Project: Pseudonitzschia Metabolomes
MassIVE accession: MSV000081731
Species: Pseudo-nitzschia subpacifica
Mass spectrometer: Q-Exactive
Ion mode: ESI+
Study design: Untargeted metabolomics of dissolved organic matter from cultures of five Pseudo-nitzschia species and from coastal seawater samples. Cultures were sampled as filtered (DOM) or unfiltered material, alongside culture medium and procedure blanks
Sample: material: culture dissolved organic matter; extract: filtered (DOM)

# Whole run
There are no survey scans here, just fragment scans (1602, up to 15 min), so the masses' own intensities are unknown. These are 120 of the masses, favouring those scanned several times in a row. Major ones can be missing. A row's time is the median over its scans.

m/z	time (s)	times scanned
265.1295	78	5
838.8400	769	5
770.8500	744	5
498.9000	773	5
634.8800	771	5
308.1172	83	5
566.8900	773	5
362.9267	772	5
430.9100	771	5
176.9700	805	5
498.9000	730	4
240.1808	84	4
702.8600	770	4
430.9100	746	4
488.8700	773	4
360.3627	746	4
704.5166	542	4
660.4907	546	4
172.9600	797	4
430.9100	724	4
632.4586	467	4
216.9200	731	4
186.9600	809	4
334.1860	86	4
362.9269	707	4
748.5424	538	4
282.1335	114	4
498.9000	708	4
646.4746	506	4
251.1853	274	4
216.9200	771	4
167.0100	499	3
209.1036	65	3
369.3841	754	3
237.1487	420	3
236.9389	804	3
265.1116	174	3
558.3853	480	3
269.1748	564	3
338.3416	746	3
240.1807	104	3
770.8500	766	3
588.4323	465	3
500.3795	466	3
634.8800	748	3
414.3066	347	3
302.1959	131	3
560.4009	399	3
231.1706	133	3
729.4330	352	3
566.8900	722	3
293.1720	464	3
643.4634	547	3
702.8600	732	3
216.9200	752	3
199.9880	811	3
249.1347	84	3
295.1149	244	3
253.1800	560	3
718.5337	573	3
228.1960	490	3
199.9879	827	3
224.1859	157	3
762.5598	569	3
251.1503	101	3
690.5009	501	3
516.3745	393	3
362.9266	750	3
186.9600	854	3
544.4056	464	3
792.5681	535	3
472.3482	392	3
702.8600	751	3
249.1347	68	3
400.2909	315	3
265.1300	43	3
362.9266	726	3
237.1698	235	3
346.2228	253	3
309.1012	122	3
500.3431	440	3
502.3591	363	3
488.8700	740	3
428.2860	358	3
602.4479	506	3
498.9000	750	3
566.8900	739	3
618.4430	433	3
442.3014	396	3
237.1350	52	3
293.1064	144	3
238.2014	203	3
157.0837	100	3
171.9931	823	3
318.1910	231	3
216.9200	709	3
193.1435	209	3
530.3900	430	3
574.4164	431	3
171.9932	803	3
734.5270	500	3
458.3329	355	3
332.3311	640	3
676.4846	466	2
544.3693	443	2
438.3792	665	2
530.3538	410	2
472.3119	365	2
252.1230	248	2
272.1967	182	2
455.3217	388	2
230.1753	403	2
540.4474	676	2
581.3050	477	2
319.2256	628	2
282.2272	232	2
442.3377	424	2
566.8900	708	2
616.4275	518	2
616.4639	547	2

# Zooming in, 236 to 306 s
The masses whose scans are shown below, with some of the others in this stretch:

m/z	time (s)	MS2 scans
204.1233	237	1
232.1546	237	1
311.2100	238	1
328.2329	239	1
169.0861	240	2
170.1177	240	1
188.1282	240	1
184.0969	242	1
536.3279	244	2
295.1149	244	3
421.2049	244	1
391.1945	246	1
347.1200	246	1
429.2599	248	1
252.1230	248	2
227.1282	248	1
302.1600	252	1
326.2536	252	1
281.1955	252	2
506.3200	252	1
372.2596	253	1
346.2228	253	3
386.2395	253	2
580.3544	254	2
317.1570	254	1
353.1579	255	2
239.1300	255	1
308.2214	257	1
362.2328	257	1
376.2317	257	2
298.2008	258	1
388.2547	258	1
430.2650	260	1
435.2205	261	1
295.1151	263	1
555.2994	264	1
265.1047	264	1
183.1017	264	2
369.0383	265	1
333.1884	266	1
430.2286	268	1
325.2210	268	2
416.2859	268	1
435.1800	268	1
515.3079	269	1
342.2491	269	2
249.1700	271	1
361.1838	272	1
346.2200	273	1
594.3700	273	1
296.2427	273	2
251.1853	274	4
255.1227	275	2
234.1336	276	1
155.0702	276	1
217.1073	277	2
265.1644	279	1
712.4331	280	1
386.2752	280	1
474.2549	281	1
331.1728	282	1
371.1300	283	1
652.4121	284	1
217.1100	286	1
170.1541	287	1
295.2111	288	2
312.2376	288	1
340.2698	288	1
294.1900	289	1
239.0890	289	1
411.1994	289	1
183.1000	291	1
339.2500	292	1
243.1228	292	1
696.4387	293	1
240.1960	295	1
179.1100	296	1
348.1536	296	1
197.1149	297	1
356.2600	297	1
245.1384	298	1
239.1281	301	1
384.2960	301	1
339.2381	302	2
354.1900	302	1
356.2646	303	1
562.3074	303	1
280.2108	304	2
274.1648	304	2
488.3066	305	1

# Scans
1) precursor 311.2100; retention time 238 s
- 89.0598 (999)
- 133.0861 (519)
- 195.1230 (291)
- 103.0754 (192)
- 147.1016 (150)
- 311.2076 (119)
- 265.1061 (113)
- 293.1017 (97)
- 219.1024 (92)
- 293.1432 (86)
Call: Small ions: 147.1016 C7H15O3+, 133.0861 C6H13O3+, 103.0754 C5H11O2+, 89.0598 C4H9O2+. Commonly read as 133.0861 (polyethylene glycol unit), 89.0598 (polyethylene glycol unit), though other structures fit. Formula: undetermined. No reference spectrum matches.

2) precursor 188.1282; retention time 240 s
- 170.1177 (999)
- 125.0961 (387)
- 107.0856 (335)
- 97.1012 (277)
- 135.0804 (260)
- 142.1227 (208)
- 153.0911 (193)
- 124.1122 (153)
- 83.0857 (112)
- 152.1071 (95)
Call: [M+H]+ of C9H17NO3; best candidate, uncertain: 9-amino-9-oxononanoic acid, NC(=O)CCCCCCCC(=O)O. Estimated probability 0.53.
Candidates for C9H17NO3 [M+H]+, with the chance of each: 9-amino-9-oxononanoic acid, NC(=O)CCCCCCCC(=O)O: 0.53; 8-amino-7-oxononanoic acid, CC(N)C(=O)CCCCCC(=O)O: 0.07; 8-amino-2-methyl-8-oxooctanoic acid, CC(CCCCCC(N)=O)C(=O)O: 0.05; other: 0.35
Peak assignments: 170.1177 C9H16NO2+ (H2O lost); 153.0911 C9H13O2+ (H2O + NH3 lost); 152.1071 C9H14NO+ (2 H2O lost); 142.1227 C8H16NO+ (CH2O2 lost); 135.0804 C9H11O+ (2 H2O + NH3 lost); 125.0961 C8H13O+ (CH5NO2 lost); 124.1122 C8H14N+ (CH2O2 + H2O lost); 107.0856 C8H11+; 97.1012 C7H13+ (C2H5NO3 lost); 83.0857 C6H11+

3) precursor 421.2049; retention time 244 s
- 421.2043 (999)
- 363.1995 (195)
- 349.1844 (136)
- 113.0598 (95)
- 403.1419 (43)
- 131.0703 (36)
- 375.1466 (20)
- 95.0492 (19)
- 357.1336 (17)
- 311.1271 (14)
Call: C17H34NaO10+; most likely C17H34O10 as [M+Na]+. No structure assigned. Another ion of the same compound would help confirm this. Estimated probability 0.82.
Peak assignments: 421.2043 C17H34NaO10+ (precursor); 363.1995 C15H32NaO8+ (C2H2O2 lost); 349.1844 C14H30NaO8+ (C3H4O2 lost); 131.0703 C6H11O3+; 113.0598 C6H9O2+; 95.0492 C6H7O+

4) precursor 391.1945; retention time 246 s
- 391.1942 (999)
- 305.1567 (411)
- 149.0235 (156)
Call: Tentative composition C16H32NaO9+. Estimated probability 0.61.
Candidates for C16H32O9 [M+Na]+, with the chance of each: O=C(O)CCCOCCOCCOCCOCCOCCOCCO (in silico): 0.13; other: 0.87
Peak assignments: 391.1942 C16H32NaO9+ (precursor); 305.1567 C12H26NaO7+ (C4H6O2 lost); 149.0235 C8H5O3+

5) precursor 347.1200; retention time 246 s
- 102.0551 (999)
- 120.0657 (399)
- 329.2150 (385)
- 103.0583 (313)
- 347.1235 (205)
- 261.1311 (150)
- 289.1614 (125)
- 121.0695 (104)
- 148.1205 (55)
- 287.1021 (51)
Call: Small ions: 120.0657 C4H10NO3+, 102.0551 C4H8NO2+. Formula: undetermined. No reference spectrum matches.

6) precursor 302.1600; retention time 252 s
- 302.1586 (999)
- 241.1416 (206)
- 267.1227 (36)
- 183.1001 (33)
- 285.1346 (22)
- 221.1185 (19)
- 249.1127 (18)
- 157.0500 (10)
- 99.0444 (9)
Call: Tentative composition C14H24NO6+. This spectrum alone may not be enough to confirm it.

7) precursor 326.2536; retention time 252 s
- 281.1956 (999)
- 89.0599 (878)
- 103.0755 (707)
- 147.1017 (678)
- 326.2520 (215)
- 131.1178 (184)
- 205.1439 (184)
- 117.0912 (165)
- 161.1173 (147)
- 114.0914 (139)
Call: Tentative composition C15H36NO6+. Estimated probability 0.59.
Peak assignments: 326.2520 C15H36NO6+ (precursor); 281.1956 C13H29O6+ (C2H7N lost); 161.1173 C8H17O3+; 147.1017 C7H15O3+; 117.0912 C6H13O2+; 103.0755 C5H11O2+; 89.0599 C4H9O2+

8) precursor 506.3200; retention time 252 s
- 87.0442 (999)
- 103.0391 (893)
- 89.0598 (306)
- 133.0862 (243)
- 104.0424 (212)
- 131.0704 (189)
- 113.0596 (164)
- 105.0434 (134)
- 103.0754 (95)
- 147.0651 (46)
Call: Small ions: 133.0862 C6H13O3+, 131.0704 C6H11O3+, 113.0596 C6H9O2+, 103.0754 C5H11O2+, 103.0391 C4H7O3+, 89.0598 C4H9O2+, 87.0442 C4H7O2+. Commonly read as 133.0862 (polyethylene glycol unit), 89.0598 (polyethylene glycol unit), though other structures fit. Formula candidates: C25H45N3NaO6+ 0.11. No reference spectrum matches.

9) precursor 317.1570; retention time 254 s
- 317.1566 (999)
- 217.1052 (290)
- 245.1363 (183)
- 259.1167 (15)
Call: C13H26NaO7+; most likely C13H26O7 as [M+Na]+. No structure assigned. Estimated probability 0.89.
Candidates for C13H26O7 [M+Na]+, with the chance of each: CCOCCOCCOCCOCCOCCC(=O)O: 0.22; CCOC(=O)CCOCCOCCOCCOCCO: 0.04; other: 0.74
Peak assignments: 317.1566 C13H26NaO7+ (precursor); 245.1363 C10H22NaO5+ (C3H4O2 lost); 217.1052 C8H18NaO5+

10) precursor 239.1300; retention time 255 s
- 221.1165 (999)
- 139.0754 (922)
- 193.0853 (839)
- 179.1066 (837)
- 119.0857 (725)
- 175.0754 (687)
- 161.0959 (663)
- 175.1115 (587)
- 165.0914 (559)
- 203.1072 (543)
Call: Small ions: 165.0914 C10H13O2+, 119.0857 C9H11+. Formula: undetermined. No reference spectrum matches.

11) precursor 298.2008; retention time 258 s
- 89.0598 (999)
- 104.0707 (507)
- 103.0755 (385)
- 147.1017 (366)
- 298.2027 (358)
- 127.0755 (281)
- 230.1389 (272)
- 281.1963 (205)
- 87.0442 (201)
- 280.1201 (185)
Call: Tentative composition C16H28NO4+. This scan alone may not settle the call. Estimated probability 0.80.
Peak assignments: 298.2027 C16H28NO4+ (precursor); 230.1389 C11H20NO4+ (C5H8 lost); 147.1017 C7H15O3+; 127.0755 C7H11O2+; 104.0707 C4H10NO2+; 103.0755 C5H11O2+; 87.0442 C4H7O2+

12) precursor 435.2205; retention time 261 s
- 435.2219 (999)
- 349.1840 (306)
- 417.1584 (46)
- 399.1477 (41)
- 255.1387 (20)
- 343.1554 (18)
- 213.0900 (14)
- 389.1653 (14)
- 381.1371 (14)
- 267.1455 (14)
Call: C18H36NaO10+; most likely C18H36O10 as [M+Na]+. No structure assigned. Another ion of the same compound would help confirm this. Estimated probability 0.87.
Peak assignments: 435.2219 C18H36NaO10+ (precursor); 349.1840 C14H30NaO8+ (C4H6O2 lost)

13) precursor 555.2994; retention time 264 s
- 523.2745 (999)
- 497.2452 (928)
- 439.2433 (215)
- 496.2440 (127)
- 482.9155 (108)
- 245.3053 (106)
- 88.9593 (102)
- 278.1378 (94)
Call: Tentative composition C23H48NaO13+. Another ion of the same compound would help confirm this.

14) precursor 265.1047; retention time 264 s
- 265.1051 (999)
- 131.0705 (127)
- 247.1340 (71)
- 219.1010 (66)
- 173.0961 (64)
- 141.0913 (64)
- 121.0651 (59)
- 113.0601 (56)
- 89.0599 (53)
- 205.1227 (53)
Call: C12H18NaO5+; most likely C12H18O5 as [M+Na]+. No structure assigned. Estimated probability 0.77.
Peak assignments: 265.1051 C12H18NaO5+ (precursor); 173.0961 C12H13O+; 141.0913 C8H13O2+; 131.0705 C6H11O3+; 121.0651 C8H9O+; 113.0601 C6H9O2+; 89.0599 C4H9O2+

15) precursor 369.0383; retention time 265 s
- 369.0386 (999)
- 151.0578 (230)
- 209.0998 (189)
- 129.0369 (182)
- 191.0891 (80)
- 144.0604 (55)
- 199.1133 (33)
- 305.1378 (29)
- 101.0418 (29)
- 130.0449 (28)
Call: Formula candidates: C16H18O4PS2+ 0.34. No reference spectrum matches.

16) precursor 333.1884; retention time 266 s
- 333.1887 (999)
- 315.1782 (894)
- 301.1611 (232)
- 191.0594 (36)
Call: C14H30NaO7+; most likely C14H30O7 as [M+Na]+. No structure assigned. Another ion of the same compound would help confirm this. Estimated probability 0.87.
Peak assignments: 333.1887 C14H30NaO7+ (precursor); 315.1782 C14H28NaO6+ (H2O lost)

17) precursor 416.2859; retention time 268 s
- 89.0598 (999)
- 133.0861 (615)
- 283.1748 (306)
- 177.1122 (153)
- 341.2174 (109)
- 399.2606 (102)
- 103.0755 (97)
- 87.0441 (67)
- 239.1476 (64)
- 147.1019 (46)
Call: C18H42NO9+; most likely C18H38O9 as [M+NH4]+. No structure assigned. Estimated probability 0.79.
Candidates for C18H38O9 [M+NH4]+, with the chance of each: 3,6,9,12,15,18,21,24-octaoxahexacosan-1-ol, CCOCCOCCOCCOCCOCCOCCOCCOCCO: 0.23; other: 0.77
Peak assignments: 399.2606 C18H39O9+ (NH3 lost); 341.2174 C15H33O8+ (C3H9NO lost); 283.1748 C12H27O7+; 177.1122 C8H17O4+; 147.1019 C7H15O3+; 133.0861 C6H13O3+; 103.0755 C5H11O2+; 89.0598 C4H9O2+; 87.0441 C4H7O2+

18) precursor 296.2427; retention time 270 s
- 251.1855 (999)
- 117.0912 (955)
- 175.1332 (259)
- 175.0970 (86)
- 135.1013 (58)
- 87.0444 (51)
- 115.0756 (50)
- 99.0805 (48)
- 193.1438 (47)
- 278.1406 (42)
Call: [M+NH4]+ of C14H30O5; best candidate, uncertain: CCOCC(C)OCC(C)OCC(C)OCC(C)O. Estimated probability 0.62.
Candidates for C14H30O5 [M+NH4]+, with the chance of each: CCOCC(C)OCC(C)OCC(C)OCC(C)O: 0.62; 2-[2-[2-(2-ethoxypropoxy)propoxy]propoxy]propan-1-ol, CCOC(C)COC(C)COC(C)COC(C)CO: 0.06; other: 0.32
Peak assignments: 251.1855 C12H27O5+ (C2H7N lost); 193.1438 C9H21O4+; 135.1013 C6H15O3+; 117.0912 C6H13O2+; 115.0756 C6H11O2+; 99.0805 C6H11O+; 87.0444 C4H7O2+

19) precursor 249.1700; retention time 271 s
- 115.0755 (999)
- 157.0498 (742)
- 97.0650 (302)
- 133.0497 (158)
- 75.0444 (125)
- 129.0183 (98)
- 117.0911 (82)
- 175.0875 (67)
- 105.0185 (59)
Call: C12H25O5+; most likely C12H24O5 as [M+H]+. No structure assigned. Estimated probability 0.84.
Peak assignments: 133.0497 C5H9O4+; 117.0911 C6H13O2+; 115.0755 C6H11O2+; 105.0185 C3H5O4+; 97.0650 C6H9O+; 75.0444 C3H7O2+

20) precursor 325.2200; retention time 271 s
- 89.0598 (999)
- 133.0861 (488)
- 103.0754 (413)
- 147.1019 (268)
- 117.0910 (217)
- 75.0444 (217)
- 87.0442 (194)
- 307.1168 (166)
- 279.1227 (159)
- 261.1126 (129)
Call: Small ions: 117.0910 C6H13O2+, 103.0754 C5H11O2+, 89.0598 C4H9O2+, 87.0442 C4H7O2+, 75.0444 C3H7O2+. Commonly read as 89.0598 (polyethylene glycol unit), though other structures fit. Formula: undetermined. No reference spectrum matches.

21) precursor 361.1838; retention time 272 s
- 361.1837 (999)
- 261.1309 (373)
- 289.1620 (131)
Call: Tentative composition C15H30NaO8+. Another ion of the same compound would help confirm this. Estimated probability 0.62.
Peak assignments: 361.1837 C15H30NaO8+ (precursor); 289.1620 C12H26NaO6+ (C3H4O2 lost); 261.1309 C10H22NaO6+

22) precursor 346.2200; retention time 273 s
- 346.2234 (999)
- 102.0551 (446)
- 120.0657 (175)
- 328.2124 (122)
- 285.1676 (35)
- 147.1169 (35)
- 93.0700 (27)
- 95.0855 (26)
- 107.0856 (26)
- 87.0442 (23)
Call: Tentative composition C17H32NO6+. Estimated probability 0.63.
Candidates for C17H31NO6 [M+H]+, with the chance of each: CC(O)C(NC(=O)CCCCCCCCCCCC(=O)O)C(=O)O: 0.06; COC(=O)CCCCCCCCCCC(=O)NC(C(=O)O)C(C)O: 0.05; other: 0.89
Peak assignments: 346.2234 C17H32NO6+ (precursor); 328.2124 C17H30NO5+ (H2O lost); 147.1169 C11H15+; 120.0657 C4H10NO3+; 107.0856 C8H11+; 102.0551 C4H8NO2+; 95.0855 C7H11+; 93.0700 C7H9+; 87.0442 C4H7O2+

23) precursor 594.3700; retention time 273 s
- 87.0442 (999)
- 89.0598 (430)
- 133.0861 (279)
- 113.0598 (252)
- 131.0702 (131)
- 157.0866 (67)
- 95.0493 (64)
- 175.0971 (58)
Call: C25H56NO14+; most likely C25H52O14 as [M+NH4]+. No structure assigned. Estimated probability 0.78.
Peak assignments: 175.0971 C8H15O4+; 157.0866 C8H13O3+; 133.0861 C6H13O3+; 131.0702 C6H11O3+; 113.0598 C6H9O2+; 95.0493 C6H7O+; 89.0598 C4H9O2+; 87.0442 C4H7O2+

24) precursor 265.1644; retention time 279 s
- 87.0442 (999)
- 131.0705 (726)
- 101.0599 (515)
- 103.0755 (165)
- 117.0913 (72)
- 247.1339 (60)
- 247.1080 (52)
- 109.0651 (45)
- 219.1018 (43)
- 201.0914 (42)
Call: C12H25O6+; most likely C12H24O6 as [M+H]+. No structure assigned. Estimated probability 0.78.
Peak assignments: 131.0705 C6H11O3+; 117.0913 C6H13O2+; 109.0651 C7H9O+; 103.0755 C5H11O2+; 101.0599 C5H9O2+; 87.0442 C4H7O2+

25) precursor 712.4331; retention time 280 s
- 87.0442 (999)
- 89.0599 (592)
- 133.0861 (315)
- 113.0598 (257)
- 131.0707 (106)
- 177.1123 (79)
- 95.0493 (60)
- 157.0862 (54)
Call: Small ions: 157.0862 C8H13O3+, 133.0861 C6H13O3+, 131.0707 C6H11O3+, 113.0598 C6H9O2+, 95.0493 C6H7O+, 89.0599 C4H9O2+, 87.0442 C4H7O2+. Commonly read as 133.0861 (polyethylene glycol unit), 89.0599 (polyethylene glycol unit), though other structures fit. Formula: undetermined. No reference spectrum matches.

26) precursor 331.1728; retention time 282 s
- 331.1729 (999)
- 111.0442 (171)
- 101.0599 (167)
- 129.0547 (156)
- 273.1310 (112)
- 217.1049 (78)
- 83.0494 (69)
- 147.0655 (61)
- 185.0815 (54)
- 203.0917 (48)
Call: Tentative composition C14H28NaO7+. This scan alone may not settle the call. Estimated probability 0.67.
Peak assignments: 331.1729 C14H28NaO7+ (precursor); 273.1310 C11H22NaO6+ (C3H6O lost); 217.1049 C8H18NaO5+; 203.0917 C9H15O5+; 147.0655 C6H11O4+; 129.0547 C6H9O3+; 111.0442 C6H7O2+; 101.0599 C5H9O2+; 83.0494 C5H7O+

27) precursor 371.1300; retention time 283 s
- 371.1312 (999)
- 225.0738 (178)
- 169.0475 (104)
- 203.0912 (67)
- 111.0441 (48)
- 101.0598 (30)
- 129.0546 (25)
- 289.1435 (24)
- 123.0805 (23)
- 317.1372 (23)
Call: Small ions: 129.0546 C6H9O3+, 123.0805 C8H11O+, 111.0441 C6H7O2+, 101.0598 C5H9O2+. Formula: undetermined. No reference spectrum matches.

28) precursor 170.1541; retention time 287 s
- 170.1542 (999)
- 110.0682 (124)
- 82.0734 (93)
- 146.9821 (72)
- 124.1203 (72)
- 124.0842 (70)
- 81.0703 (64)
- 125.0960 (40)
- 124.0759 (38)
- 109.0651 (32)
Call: Composition C10H20NO+; not identified further. May be an in-source fragment.

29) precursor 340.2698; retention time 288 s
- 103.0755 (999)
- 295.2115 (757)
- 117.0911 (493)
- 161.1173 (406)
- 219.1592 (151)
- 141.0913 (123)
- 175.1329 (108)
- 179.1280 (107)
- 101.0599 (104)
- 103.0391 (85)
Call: Tentative composition C16H38NO6+. Estimated probability 0.53.
Peak assignments: 295.2115 C14H31O6+ (C2H7N lost); 179.1280 C8H19O4+; 175.1329 C9H19O3+; 161.1173 C8H17O3+; 141.0913 C8H13O2+; 117.0911 C6H13O2+; 103.0755 C5H11O2+; 103.0391 C4H7O3+; 101.0599 C5H9O2+

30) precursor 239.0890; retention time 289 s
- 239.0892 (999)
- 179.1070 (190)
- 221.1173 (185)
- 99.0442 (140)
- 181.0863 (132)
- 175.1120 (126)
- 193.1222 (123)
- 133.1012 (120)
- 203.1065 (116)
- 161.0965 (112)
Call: Tentative composition C10H16NaO5+. Another ion of the same compound would help confirm this. Estimated probability 0.89.
Peak assignments: 239.0892 C10H16NaO5+ (precursor); 181.0863 C10H13O3+; 99.0442 C5H7O2+

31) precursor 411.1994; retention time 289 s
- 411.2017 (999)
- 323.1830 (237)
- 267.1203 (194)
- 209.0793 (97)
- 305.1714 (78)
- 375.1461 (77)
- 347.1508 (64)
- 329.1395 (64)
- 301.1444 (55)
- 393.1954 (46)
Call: Tentative composition C19H32NaO8+. Estimated probability 0.65.
Peak assignments: 411.2017 C19H32NaO8+ (precursor); 323.1830 C16H28NaO5+ (C3H4O3 lost); 301.1444 C18H21O4+; 267.1203 C12H20NaO5+; 209.0793 C9H14NaO4+

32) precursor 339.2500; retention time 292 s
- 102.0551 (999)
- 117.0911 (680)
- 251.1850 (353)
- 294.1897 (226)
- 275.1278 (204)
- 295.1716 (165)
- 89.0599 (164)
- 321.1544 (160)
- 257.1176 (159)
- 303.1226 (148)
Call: Small ions: 117.0911 C6H13O2+, 102.0551 C4H8NO2+, 89.0599 C4H9O2+. Commonly read as 89.0599 (polyethylene glycol unit), though other structures fit. Formula: undetermined. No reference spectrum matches.

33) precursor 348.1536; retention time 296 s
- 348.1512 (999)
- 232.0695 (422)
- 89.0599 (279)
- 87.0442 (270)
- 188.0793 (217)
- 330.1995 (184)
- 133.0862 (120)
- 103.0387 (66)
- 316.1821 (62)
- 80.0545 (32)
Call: Small ions: 133.0862 C6H13O3+, 103.0387 C4H7O3+, 89.0599 C4H9O2+, 87.0442 C4H7O2+. Commonly read as 133.0862 (polyethylene glycol unit), 89.0599 (polyethylene glycol unit), though other structures fit. Formula candidates: C15H23N3NaO5+ 0.09. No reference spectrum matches.

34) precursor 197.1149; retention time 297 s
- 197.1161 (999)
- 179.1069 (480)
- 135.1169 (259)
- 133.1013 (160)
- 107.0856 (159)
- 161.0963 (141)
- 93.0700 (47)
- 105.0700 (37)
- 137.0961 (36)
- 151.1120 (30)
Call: Composition C9H18NaO3+; not identified further. Another ion of the same compound would help confirm this.

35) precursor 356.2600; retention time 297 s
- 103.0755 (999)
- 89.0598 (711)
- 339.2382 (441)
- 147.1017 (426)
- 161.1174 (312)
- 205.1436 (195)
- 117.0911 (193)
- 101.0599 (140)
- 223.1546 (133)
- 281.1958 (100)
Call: Small ions: 147.1017 C7H15O3+, 117.0911 C6H13O2+, 103.0755 C5H11O2+, 101.0599 C5H9O2+, 89.0598 C4H9O2+. Commonly read as 89.0598 (polyethylene glycol unit), though other structures fit. Formula: undetermined. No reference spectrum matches.

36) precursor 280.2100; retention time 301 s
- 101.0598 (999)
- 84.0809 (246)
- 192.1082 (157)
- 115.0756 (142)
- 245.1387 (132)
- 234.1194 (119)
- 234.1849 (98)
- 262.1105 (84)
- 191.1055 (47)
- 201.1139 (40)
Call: Small ions: 84.0809 C5H10N+. Commonly read as 84.0809 (lysine or pipecolate immonium), though other structures fit. Formula: undetermined. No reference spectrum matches.

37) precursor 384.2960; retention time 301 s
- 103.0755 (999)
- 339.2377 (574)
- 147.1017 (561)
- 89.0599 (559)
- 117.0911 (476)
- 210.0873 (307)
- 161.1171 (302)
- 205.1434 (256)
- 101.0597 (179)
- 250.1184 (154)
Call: C18H42NO7+; most likely C18H38O7 as [M+NH4]+. No structure assigned. Estimated probability 0.78.
Peak assignments: 339.2377 C16H35O7+ (C2H7N lost); 205.1434 C10H21O4+; 161.1171 C8H17O3+; 147.1017 C7H15O3+; 117.0911 C6H13O2+; 103.0755 C5H11O2+; 101.0597 C5H9O2+; 89.0599 C4H9O2+

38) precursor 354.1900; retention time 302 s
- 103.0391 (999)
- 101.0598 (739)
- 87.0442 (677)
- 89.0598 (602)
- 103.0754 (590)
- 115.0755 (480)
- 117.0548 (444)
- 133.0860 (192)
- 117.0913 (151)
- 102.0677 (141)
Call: Small ions: 133.0860 C6H13O3+, 117.0913 C6H13O2+, 117.0548 C5H9O3+, 115.0755 C6H11O2+, 103.0754 C5H11O2+, 103.0391 C4H7O3+, 101.0598 C5H9O2+, 89.0598 C4H9O2+, 87.0442 C4H7O2+. Commonly read as 133.0860 (polyethylene glycol unit), 89.0598 (polyethylene glycol unit), though other structures fit. Formula candidates: C18H28NO6+ 0.20. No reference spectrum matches.

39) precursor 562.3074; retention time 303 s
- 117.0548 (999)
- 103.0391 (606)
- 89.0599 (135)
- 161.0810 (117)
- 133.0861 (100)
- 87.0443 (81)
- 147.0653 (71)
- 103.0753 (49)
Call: [M+NH4]+ of C23H44O14; best candidate, uncertain: COC(=O)COCCOCCOCCOCCOCCOCCOCCOCCOCCOCC(=O)O. Estimated probability 0.63.
Candidates for C23H44O14 [M+NH4]+, with the chance of each: COC(=O)COCCOCCOCCOCCOCCOCCOCCOCCOCCOCC(=O)O: 0.63; other: 0.37
Peak assignments: 161.0810 C7H13O4+; 147.0653 C6H11O4+; 133.0861 C6H13O3+; 117.0548 C5H9O3+; 103.0753 C5H11O2+; 103.0391 C4H7O3+; 89.0599 C4H9O2+; 87.0443 C4H7O2+

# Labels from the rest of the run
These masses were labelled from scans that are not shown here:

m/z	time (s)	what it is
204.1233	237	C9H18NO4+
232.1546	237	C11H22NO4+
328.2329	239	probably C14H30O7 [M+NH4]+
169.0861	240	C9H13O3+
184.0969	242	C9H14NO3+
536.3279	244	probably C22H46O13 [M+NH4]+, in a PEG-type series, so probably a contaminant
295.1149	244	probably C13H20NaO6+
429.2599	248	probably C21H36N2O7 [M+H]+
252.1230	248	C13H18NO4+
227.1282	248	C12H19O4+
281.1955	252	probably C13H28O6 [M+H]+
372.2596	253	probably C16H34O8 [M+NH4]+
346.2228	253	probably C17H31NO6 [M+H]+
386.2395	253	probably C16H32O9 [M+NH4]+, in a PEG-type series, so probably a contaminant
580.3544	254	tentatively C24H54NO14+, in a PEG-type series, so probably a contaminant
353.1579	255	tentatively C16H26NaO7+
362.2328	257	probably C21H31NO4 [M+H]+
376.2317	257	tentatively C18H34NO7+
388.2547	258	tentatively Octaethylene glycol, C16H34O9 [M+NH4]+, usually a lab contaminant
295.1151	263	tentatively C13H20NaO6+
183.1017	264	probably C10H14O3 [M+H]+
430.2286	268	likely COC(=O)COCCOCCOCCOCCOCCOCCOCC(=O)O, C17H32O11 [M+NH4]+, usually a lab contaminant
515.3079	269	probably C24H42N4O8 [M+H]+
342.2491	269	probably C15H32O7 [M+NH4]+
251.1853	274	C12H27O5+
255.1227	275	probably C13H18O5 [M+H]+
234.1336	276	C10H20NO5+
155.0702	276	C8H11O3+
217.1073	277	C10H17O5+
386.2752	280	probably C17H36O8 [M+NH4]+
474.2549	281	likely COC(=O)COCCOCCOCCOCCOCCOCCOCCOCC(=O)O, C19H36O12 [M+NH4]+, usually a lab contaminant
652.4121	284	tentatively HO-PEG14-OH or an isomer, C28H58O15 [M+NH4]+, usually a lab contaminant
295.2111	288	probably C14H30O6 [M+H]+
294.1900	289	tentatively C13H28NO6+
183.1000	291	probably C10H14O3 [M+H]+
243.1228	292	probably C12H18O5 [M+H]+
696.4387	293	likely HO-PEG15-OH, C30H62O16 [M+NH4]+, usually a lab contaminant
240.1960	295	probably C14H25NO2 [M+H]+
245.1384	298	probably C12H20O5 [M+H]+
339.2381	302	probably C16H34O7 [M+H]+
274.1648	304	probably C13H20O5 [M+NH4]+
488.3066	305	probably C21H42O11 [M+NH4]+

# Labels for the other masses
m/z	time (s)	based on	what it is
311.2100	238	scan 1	not assigned
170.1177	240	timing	probably [M+H-H2O]+ of the molecule that gives 188.1282 (tentatively 9-amino-9-oxononanoic acid)
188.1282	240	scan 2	tentatively 9-amino-9-oxononanoic acid, C9H17NO3 [M+H]+
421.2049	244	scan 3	probably C17H34O10 [M+Na]+
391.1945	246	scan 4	tentatively C16H32NaO9+, in a PEG-type series, so probably a contaminant
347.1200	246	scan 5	not assigned
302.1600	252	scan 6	tentatively C14H24NO6+
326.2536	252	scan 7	tentatively C15H36NO6+
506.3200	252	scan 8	not assigned
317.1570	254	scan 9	probably C13H26O7 [M+Na]+, in a PEG-type series, so probably a contaminant
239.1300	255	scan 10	not assigned
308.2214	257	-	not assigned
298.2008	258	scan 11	tentatively C16H28NO4+
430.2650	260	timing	probably [M+NH4]+ of the molecule that gives 435.2205 (C18H36O10), in a PEG-type series, so probably a contaminant
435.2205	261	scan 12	probably C18H36O10 [M+Na]+, in a PEG-type series, so probably a contaminant
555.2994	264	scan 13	tentatively C23H48NaO13+
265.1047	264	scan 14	probably C12H18O5 [M+Na]+
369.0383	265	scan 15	not assigned
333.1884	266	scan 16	probably C14H30O7 [M+Na]+
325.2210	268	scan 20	not assigned
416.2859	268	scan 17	probably C18H38O9 [M+NH4]+
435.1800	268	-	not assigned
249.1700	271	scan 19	probably C12H24O5 [M+H]+
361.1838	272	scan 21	tentatively C15H30NaO8+, in a PEG-type series, so probably a contaminant
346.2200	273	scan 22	tentatively C17H32NO6+
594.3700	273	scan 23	probably C25H52O14 [M+NH4]+
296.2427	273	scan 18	tentatively CCOCC(C)OCC(C)OCC(C)OCC(C)O, C14H30O5 [M+NH4]+, usually a lab contaminant
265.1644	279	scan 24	probably C12H24O6 [M+H]+
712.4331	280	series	probably an ethoxylated polymer, one of a series 44.026 Da apart in neutral mass
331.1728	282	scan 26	tentatively C14H28NaO7+
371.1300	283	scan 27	not assigned
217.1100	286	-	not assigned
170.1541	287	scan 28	probably C10H20NO+
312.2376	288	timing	probably [M+NH4]+ of the molecule that gives 295.2111 (C14H30O6)
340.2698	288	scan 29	tentatively C16H38NO6+
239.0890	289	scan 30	tentatively C10H16NaO5+
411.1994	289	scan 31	tentatively C19H32NaO8+
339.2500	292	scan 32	not assigned
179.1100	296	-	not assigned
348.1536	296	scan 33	not assigned
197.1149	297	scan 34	probably C9H18NaO3+
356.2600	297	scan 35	not assigned
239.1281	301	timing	probably [M+H-H2O]+ of the molecule that gives 274.1648 (C13H20O5)
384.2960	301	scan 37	probably C18H38O7 [M+NH4]+
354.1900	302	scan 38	not assigned
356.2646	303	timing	probably [M+NH4]+ of the molecule that gives 339.2381 (C16H34O7)
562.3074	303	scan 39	tentatively COC(=O)COCCOCCOCCOCCOCCOCCOCCOCCOCCOCC(=O)O, C23H44O14 [M+NH4]+, usually a lab contaminant
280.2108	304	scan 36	not assigned

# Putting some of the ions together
- At 240 s, 2 masses probably come from one molecule, tentatively 9-amino-9-oxononanoic acid (C9H17NO3): 188.1282 [M+H]+ and 170.1177 [M+H-H2O]+.
- At 261 s, 2 masses probably come from one molecule, C18H36O10, in a PEG-type series, so probably a contaminant: 435.2205 [M+Na]+ and 430.2650 [M+NH4]+.
- At 288 s, 2 masses probably come from one molecule, C14H30O6: 295.2111 [M+H]+ and 312.2376 [M+NH4]+.
- At 302 s, 2 masses probably come from one molecule, C16H34O7: 339.2381 [M+H]+ and 356.2646 [M+NH4]+.
- At 304 s, 2 masses probably come from one molecule, C13H20O5: 274.1648 [M+NH4]+ and 239.1281 [M+H-H2O]+.